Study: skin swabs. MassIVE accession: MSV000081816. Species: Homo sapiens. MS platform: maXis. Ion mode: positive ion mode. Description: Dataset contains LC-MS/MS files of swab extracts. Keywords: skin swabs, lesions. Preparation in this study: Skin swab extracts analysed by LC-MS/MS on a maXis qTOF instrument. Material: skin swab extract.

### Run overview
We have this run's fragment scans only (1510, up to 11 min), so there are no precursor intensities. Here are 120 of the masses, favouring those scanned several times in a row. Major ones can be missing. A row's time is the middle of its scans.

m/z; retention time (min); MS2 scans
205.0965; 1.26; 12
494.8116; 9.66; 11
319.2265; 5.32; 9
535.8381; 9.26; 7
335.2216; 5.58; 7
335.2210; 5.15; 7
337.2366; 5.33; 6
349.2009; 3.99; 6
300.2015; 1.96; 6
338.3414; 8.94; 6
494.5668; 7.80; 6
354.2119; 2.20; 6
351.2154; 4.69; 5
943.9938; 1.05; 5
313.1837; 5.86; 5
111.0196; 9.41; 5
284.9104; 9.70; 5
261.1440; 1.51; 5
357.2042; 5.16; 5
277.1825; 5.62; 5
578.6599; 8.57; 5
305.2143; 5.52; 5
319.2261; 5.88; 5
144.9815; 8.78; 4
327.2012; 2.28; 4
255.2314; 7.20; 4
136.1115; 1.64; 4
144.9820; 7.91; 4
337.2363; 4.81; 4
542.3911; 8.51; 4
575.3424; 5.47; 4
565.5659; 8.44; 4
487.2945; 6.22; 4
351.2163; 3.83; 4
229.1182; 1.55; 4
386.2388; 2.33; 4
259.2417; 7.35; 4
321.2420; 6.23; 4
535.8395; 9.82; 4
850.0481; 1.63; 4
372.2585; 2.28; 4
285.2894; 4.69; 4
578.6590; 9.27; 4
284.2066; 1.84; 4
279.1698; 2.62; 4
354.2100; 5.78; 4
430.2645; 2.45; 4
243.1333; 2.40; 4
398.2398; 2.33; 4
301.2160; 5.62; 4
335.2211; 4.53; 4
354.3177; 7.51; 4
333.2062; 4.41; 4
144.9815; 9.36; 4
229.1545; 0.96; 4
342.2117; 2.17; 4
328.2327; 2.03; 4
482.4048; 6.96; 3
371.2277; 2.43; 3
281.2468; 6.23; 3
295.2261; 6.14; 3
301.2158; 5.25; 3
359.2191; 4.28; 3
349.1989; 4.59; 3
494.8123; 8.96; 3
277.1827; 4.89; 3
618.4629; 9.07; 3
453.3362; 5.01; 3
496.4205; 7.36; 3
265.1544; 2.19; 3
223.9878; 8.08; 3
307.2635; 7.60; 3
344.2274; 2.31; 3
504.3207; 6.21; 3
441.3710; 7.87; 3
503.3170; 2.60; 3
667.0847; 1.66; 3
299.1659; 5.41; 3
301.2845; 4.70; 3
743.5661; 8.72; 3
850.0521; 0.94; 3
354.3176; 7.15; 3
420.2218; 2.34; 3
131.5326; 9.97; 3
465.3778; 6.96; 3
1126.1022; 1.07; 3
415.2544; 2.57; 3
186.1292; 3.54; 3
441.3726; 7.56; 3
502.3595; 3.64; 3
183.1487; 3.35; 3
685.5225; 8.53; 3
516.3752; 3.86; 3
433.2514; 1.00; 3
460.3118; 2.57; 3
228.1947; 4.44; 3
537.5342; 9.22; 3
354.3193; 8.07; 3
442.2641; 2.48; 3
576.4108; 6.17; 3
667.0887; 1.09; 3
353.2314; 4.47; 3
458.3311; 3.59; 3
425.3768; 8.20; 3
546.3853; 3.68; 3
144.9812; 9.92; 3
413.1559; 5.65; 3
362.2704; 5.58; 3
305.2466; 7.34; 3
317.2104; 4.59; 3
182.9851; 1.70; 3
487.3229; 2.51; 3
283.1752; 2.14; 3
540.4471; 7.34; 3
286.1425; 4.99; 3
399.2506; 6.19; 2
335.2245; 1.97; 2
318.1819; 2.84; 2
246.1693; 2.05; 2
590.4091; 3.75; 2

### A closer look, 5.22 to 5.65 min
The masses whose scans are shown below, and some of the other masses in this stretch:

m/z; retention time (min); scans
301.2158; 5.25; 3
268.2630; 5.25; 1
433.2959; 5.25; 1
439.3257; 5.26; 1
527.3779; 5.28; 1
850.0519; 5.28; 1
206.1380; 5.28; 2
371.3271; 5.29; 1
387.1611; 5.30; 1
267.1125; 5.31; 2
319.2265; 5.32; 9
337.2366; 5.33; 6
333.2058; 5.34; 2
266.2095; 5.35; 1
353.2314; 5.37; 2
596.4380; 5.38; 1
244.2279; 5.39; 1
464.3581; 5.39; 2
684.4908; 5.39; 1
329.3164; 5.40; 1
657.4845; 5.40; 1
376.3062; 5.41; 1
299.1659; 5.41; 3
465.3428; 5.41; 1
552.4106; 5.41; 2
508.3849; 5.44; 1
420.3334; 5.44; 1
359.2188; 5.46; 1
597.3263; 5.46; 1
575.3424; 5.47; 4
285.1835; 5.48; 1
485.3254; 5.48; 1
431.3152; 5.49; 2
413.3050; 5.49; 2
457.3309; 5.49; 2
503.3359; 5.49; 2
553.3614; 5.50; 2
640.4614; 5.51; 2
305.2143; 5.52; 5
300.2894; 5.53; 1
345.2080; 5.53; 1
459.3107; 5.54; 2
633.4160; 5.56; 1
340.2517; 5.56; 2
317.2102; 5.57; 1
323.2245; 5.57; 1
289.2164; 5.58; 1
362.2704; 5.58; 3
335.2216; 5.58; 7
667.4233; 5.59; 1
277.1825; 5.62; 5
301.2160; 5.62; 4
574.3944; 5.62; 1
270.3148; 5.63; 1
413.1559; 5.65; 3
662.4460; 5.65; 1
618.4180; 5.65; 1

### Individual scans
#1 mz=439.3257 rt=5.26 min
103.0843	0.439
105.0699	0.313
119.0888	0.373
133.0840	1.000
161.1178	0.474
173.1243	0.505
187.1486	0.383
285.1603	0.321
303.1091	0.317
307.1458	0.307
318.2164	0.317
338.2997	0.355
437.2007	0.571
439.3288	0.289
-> Ion formula probably C22H47O8+. This ion alone may not settle the call. Some main peaks are unassigned, so the spectrum may be mixed.

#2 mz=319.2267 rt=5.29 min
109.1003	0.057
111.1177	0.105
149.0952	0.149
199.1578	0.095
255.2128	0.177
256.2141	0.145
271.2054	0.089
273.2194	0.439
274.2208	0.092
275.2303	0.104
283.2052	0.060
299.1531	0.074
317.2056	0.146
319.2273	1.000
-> C20H31O3+; most likely C20H30O3 as [M+H]+. No structure assigned. (p = 0.87).
Candidates for C20H30O3 [M+H]+, with the chance of each: Isosteviol, CC12CCC3C(CCC4C(C)(C(=O)O)CCCC34C)(CC1=O)C2, p=0.32 | other, p=0.68
Peaks: 319.2273 precursor | 283.2052 C20H27O+ (loss of 2 H2O) | 273.2194 C19H29O+ (loss of CH2O2) | 271.2054 C19H27O+ (loss of CH4O2) | 255.2128 C19H27+ (loss of CH2O2 + H2O) | 149.0952 C10H13O+ | 111.1177 C8H15+ | 109.1003 C8H13+

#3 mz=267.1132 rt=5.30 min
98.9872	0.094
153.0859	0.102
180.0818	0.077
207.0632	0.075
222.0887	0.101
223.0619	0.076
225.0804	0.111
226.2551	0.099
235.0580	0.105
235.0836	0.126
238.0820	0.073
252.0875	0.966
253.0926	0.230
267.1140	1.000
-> Candidate ion formulas, none certain: C16H15N2O2+, score 0.43. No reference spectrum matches.

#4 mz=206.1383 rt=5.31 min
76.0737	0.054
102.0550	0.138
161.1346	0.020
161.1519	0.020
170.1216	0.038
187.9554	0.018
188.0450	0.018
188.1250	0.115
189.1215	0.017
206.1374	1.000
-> Ion formula C9H20NO4+; adduct and structure open. This scan alone may not settle the call.

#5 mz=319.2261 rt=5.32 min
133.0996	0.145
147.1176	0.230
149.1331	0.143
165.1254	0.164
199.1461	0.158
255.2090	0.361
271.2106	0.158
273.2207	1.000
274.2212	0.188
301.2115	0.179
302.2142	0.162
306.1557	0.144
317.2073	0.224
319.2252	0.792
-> Ion formula C20H31O3+; adduct and structure open.

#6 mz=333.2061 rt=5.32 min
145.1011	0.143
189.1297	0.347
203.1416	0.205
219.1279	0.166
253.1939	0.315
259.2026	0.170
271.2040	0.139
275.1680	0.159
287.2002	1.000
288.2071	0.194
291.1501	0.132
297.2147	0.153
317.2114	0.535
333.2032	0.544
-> Ion formula C20H29O4+; adduct and structure open.

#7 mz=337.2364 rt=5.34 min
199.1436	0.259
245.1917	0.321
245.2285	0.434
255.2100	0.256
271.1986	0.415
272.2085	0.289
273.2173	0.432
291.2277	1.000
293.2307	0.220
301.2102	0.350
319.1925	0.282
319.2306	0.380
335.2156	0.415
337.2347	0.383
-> Ion formula C20H33O4+; adduct and structure open. Some main peaks are unassigned, so the spectrum may be mixed.

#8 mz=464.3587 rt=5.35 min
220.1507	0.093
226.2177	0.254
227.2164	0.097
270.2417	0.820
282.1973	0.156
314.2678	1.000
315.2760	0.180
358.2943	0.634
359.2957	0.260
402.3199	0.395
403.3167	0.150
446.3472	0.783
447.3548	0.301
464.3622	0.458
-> C24H50NO7+; most likely C24H49NO7 as [M+H]+. No structure assigned. (p = 0.86).
Candidates for C24H49NO7 [M+H]+, with the chance of each: CCCCCCCCCCCC(=O)N(CCOCCOCCO)CCOCCOCCO (in silico), p=0.22 | other, p=0.78
Peaks: 464.3622 precursor | 446.3472 C24H48NO6+ (loss of H2O) | 402.3199 C22H44NO5+ (loss of C2H6O2) | 358.2943 C20H40NO4+ | 314.2678 C18H36NO3+ | 270.2417 C16H32NO2+ | 226.2177 C14H28NO+

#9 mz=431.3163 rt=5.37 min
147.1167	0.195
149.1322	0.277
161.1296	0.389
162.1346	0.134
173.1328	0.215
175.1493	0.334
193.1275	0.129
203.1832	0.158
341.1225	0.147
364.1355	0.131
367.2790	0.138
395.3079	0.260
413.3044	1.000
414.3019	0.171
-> Ion formula probably C27H43O4+. (p = 0.84).
Peaks: 413.3044 C27H41O3+ (loss of H2O) | 175.1493 C13H19+ | 173.1328 C13H17+ | 149.1322 C11H17+ | 147.1167 C11H15+

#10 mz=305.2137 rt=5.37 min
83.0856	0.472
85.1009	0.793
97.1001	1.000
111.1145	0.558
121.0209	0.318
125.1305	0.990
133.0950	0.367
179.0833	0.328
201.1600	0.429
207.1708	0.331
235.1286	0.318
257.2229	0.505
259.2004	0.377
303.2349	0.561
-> Ion formula probably C19H29O3+. This scan alone may not settle the call. Some main peaks are unassigned, so the spectrum may be mixed.

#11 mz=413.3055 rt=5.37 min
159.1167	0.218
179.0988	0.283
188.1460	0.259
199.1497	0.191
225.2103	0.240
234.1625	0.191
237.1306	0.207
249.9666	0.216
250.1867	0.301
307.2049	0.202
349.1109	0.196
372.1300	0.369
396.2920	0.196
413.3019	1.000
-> Ion formula probably C27H41O3+. This scan alone may not settle the call. Some main peaks are unassigned, so the spectrum may be mixed.

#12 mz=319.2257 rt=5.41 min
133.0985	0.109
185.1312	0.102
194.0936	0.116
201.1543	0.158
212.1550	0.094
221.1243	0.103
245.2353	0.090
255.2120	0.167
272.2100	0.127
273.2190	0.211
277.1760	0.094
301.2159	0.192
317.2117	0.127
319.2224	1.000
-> C20H31O3+; most likely C20H30O3 as [M+H]+. No structure assigned.

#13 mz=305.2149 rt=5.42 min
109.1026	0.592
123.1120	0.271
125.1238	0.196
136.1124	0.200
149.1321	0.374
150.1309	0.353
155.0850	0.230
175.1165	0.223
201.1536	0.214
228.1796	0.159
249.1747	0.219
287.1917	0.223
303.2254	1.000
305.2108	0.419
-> Ion formula probably C16H33O3S+. This scan alone may not settle the call.

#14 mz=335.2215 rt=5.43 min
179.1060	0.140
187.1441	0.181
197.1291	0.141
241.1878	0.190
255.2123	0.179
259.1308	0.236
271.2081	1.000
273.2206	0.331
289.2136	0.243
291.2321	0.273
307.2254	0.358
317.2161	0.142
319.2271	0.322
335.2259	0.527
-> Losses from the precursor: CO to 307.2254, CO2 to 291.2321, CH2O2 to 289.2136, CH2O2 + H2O to 271.2081. Candidate ion formulas, none certain: C20H31O4+, score 0.74. The first would be C20H30O4 as [M+H]+. Assuming C20H31O4+: assigned product ions: 307.2254 C19H31O3+, 291.2321 C19H31O2+, 289.2136 C19H29O2+, 273.2206 C19H29O+, 271.2081 C19H27O+, 255.2123 C19H27+, 179.1060 C11H15O2+. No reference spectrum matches.

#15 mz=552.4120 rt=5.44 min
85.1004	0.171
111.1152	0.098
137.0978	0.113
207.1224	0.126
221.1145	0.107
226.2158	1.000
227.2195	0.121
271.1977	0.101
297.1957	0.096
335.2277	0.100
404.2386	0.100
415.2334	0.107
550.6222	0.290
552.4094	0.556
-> Fragments with one fitting formula: 137.0978 C9H13O+, 111.1152 C8H15+, 85.1004 C6H13+. No formula scored well. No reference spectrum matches.

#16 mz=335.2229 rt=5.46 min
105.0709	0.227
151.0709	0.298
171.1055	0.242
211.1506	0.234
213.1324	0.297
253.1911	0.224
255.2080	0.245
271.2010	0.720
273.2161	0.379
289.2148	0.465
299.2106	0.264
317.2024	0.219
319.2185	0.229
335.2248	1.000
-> Ion formula probably C20H31O4+. Some main peaks are unassigned, so the spectrum may be mixed.

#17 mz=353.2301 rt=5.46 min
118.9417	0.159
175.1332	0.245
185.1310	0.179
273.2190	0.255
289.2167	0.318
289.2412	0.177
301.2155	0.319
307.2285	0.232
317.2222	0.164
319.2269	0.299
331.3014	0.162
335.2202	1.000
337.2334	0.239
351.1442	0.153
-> Ion formula probably C20H33O5+.

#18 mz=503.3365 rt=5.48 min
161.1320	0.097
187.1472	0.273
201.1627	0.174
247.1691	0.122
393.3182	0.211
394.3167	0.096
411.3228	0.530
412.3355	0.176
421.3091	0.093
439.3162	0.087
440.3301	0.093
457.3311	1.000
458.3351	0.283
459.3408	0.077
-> C30H47O6+; most likely C30H46O6 as [M+H]+. No structure assigned. (p = 0.84).
Candidates for C30H46O6 [M+H]+, with the chance of each: CC1(C)CCC2(C(=O)O)CCC3(C)C(=CCC4C(C)(CC(=O)O)C(C(C)(C)C(=O)O)CCC43C)C2C1, p=0.14 | Medicagenic acid, CC1(C)CCC2(C(=O)O)CCC3(C)C(=CCC4C5(C)CC(O)C(O)C(C)(C(=O)O)C5CCC43C)C2C1, p=0.08 | C=C(C)C1CCC2(C(=O)O)CCC3(C)C(CCC4C(C)(CC(=O)O)C(C(C)(C)C(=O)O)CCC43C)C12, p=0.04 | other, p=0.74
Peaks: 457.3311 C29H45O4+ (loss of CH2O2) | 439.3162 C29H43O3+ (loss of CH2O2 + H2O) | 421.3091 C29H41O2+ | 411.3228 C28H43O2+ (loss of C2H4O4) | 247.1691 C16H23O2+ | 201.1627 C15H21+ | 187.1472 C14H19+ | 161.1320 C12H17+

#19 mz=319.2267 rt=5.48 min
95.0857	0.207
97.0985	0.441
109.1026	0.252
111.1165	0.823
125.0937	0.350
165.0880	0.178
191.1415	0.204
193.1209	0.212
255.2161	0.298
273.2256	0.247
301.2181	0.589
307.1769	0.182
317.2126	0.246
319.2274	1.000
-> Ion formula C20H31O3+; adduct and structure open.

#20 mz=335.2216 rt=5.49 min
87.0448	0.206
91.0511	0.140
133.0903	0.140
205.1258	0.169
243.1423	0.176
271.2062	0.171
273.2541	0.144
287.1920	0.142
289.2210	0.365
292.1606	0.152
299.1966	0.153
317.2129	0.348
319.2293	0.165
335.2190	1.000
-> C20H31O4+; most likely C20H30O4 as [M+H]+. No structure assigned.

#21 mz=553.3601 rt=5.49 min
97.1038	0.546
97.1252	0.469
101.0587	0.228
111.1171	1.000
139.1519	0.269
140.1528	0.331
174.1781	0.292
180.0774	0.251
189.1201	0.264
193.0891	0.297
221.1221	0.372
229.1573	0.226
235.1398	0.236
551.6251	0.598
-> Fragments with one fitting formula: 111.1171 C8H15+. No formula scored well. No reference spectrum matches.

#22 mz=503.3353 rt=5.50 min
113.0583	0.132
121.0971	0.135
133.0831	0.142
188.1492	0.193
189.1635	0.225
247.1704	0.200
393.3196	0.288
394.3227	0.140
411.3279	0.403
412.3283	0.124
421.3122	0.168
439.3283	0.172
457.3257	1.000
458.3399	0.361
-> Ion formula C30H47O6+; adduct and structure open. (p = 0.98).
Candidates for C30H46O6 [M+H]+, with the chance of each: Medicagenic acid, CC1(C)CCC2(C(=O)O)CCC3(C)C(=CCC4C5(C)CC(O)C(O)C(C)(C(=O)O)C5CCC43C)C2C1, p=0.10 | CC1CCC2(C(=O)O)CCC3(C(=O)O)C(=CCC4C5(C)CC(O)C(O)C(C)(C)C5CCC43C)C2C1C, p=0.05 | other, p=0.85
Peaks: 457.3257 C29H45O4+ (loss of CH2O2) | 421.3122 C29H41O2+ | 411.3279 C28H43O2+ (loss of C2H4O4) | 247.1704 C16H23O2+ | 189.1635 C14H21+ | 113.0583 C6H9O2+

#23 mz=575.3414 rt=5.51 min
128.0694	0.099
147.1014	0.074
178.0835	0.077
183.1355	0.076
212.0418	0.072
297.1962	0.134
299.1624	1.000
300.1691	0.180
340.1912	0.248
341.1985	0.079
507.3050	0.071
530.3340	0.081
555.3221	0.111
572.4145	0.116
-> Candidate ion formulas, none certain: C30H47N4O7+, score 0.13. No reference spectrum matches.

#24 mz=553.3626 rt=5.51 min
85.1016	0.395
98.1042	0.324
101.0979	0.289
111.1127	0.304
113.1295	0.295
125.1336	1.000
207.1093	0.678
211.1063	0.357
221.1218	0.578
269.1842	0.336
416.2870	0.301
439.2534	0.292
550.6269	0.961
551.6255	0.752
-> Fragments with one fitting formula: 125.1336 C9H17+, 101.0979 C6H13O+, 85.1016 C6H13+. No formula scored well. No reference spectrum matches.

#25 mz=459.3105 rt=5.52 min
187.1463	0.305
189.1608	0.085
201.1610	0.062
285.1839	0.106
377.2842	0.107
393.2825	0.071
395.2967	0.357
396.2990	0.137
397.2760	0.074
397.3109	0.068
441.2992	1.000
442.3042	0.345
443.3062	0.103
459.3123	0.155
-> Ion formula C28H43O5+; adduct and structure open. (p = 1.00).
Peaks: 459.3123 precursor | 441.2992 C28H41O4+ (loss of H2O) | 397.3109 C27H41O2+ (loss of CH2O3) | 397.2760 C26H37O3+ (loss of C2H6O2) | 395.2967 C27H39O2+ (loss of CH2O2 + H2O) | 393.2825 C27H37O2+ | 377.2842 C27H37O+ | 285.1839 C19H25O2+ | 187.1463 C14H19+

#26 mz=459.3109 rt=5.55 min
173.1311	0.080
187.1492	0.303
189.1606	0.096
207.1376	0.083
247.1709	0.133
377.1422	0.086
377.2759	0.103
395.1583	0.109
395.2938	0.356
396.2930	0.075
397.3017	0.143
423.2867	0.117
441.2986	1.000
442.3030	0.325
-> C28H43O5+; most likely C28H42O5 as [M+H]+. No structure assigned. (p = 0.72).
Peaks: 441.2986 C28H41O4+ (loss of H2O) | 423.2867 C28H39O3+ (loss of 2 H2O) | 395.2938 C27H39O2+ (loss of CH2O2 + H2O) | 247.1709 C16H23O2+ | 207.1376 C13H19O2+ | 187.1492 C14H19+ | 173.1311 C13H17+

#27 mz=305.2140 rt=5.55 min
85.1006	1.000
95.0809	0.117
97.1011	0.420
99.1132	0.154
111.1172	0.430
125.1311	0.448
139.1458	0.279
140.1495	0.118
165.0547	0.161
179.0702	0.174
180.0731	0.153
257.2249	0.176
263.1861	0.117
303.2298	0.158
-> Ion formula probably C16H33O3S+. This scan alone may not settle the call. (p = 0.76).
Peaks: 125.1311 C9H17+ | 111.1172 C8H15+ | 97.1011 C7H13+ | 85.1006 C6H13+

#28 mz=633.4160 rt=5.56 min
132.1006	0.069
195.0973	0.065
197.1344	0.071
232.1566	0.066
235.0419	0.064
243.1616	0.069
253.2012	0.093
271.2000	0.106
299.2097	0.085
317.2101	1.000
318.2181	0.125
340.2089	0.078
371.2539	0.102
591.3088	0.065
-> Ion formula probably C40H57O6+. This ion alone may not settle the call. (p = 0.69).
Peaks: 371.2539 C24H35O3+ | 317.2101 C20H29O3+ | 243.1616 C13H23O4+ | 197.1344 C15H17+

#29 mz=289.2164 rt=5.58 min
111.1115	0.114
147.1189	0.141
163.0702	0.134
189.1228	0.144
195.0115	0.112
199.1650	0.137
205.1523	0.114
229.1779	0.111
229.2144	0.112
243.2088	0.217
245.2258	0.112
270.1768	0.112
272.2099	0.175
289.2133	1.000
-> Losses from the precursor: CO2 to 245.2258, CH2O2 to 243.2088. No formula scored well. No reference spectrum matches.

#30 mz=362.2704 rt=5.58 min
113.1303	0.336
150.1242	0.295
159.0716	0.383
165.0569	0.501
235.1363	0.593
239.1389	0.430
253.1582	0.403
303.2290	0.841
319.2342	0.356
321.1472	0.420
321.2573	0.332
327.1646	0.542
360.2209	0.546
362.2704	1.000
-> Ion formula probably C22H36NO3+. This scan alone may not settle the call. Some main peaks are unassigned, so the spectrum may be mixed.

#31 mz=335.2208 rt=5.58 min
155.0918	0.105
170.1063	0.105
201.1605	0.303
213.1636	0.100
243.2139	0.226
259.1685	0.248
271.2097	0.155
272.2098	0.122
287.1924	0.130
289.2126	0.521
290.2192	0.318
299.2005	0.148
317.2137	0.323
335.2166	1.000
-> Losses from the precursor: 2 H2O to 299.2005, CH2O2 to 289.2126. No formula scored well. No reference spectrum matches.

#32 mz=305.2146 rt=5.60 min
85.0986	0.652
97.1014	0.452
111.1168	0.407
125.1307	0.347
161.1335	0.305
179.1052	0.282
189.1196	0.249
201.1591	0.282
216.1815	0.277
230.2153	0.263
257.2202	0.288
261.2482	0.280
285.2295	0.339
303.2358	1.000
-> Ion formula probably C16H33O3S+. This scan alone may not settle the call. Some main peaks are unassigned, so the spectrum may be mixed.

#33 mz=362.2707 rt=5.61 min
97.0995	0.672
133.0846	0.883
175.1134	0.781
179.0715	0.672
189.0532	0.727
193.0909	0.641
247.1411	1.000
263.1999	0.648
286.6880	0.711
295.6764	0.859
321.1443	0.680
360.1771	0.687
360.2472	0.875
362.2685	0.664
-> Ion formula probably C22H36NO3+. This scan alone may not settle the call.

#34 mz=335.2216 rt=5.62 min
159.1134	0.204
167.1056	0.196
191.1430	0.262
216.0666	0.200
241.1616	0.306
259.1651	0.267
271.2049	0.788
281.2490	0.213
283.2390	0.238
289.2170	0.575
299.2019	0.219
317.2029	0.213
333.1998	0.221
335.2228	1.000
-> C20H31O4+; most likely C20H30O4 as [M+H]+. No structure assigned.

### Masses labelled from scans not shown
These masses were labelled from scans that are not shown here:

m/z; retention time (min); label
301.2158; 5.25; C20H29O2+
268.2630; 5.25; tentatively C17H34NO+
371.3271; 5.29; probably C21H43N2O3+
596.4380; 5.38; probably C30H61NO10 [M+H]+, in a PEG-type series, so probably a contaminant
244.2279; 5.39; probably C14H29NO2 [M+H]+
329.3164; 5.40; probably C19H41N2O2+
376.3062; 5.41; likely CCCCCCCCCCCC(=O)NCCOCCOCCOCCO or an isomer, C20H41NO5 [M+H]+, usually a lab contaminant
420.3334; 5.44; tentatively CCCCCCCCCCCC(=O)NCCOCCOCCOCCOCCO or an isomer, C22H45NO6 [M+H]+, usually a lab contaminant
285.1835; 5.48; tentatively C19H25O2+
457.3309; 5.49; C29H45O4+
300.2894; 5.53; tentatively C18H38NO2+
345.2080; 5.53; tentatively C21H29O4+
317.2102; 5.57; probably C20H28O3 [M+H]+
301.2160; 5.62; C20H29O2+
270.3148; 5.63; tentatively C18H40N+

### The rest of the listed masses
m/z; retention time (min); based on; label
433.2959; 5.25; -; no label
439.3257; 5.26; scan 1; tentatively C22H47O8+ (the spectrum may be mixed)
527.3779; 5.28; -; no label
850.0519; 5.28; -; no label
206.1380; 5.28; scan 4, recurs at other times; probably C9H20NO4+ (perhaps background, or a peak's tail)
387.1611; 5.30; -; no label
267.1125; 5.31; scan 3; no label
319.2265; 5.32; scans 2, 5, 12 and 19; probably C20H30O3 [M+H]+
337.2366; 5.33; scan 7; probably C20H33O4+ (the spectrum may be mixed)
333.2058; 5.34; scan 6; probably C20H29O4+
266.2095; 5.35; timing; probably [M+Na]+ of the molecule that gives 244.2279 (C14H29NO2)
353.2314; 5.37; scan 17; tentatively C20H33O5+
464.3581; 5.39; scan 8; probably C24H49NO7 [M+H]+, in a PEG-type series, so probably a contaminant
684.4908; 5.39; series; likely an ethoxylated polymer, in a series 44.026 Da apart in neutral mass
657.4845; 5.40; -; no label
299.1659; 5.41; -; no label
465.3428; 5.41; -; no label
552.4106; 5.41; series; likely an ethoxylated polymer, in a series 44.026 Da apart in neutral mass
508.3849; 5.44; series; likely an ethoxylated polymer, in a series 44.026 Da apart in neutral mass
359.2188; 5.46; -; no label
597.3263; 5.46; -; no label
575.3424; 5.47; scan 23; no label
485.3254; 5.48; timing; probably [M+H-H2O]+ of the molecule that gives 503.3359 (C30H46O6)
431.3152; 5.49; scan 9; tentatively C27H43O4+
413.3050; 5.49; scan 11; tentatively C27H41O3+ (the spectrum may be mixed)
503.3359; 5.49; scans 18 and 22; probably C30H46O6 [M+H]+
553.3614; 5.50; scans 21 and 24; no label
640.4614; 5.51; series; likely an ethoxylated polymer, in a series 44.026 Da apart in neutral mass
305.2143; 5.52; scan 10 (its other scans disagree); tentatively C19H29O3+ (the spectrum may be mixed)
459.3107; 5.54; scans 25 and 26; probably C28H42O5 [M+H]+
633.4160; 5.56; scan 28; tentatively C40H57O6+
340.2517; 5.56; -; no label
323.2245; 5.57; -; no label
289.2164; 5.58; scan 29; no label
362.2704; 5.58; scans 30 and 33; tentatively C22H36NO3+ (the spectrum may be mixed)
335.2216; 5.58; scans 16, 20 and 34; probably C20H30O4 [M+H]+
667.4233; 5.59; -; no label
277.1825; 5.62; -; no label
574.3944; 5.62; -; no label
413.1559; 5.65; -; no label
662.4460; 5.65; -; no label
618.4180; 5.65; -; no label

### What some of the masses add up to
- At 5.39 min, 2 masses probably come from one molecule, C14H29NO2: 244.2279 [M+H]+ and 266.2095 [M+Na]+.
- At 5.49 min, 2 masses probably come from one molecule, C30H46O6: 503.3359 [M+H]+ and 485.3254 [M+H-H2O]+.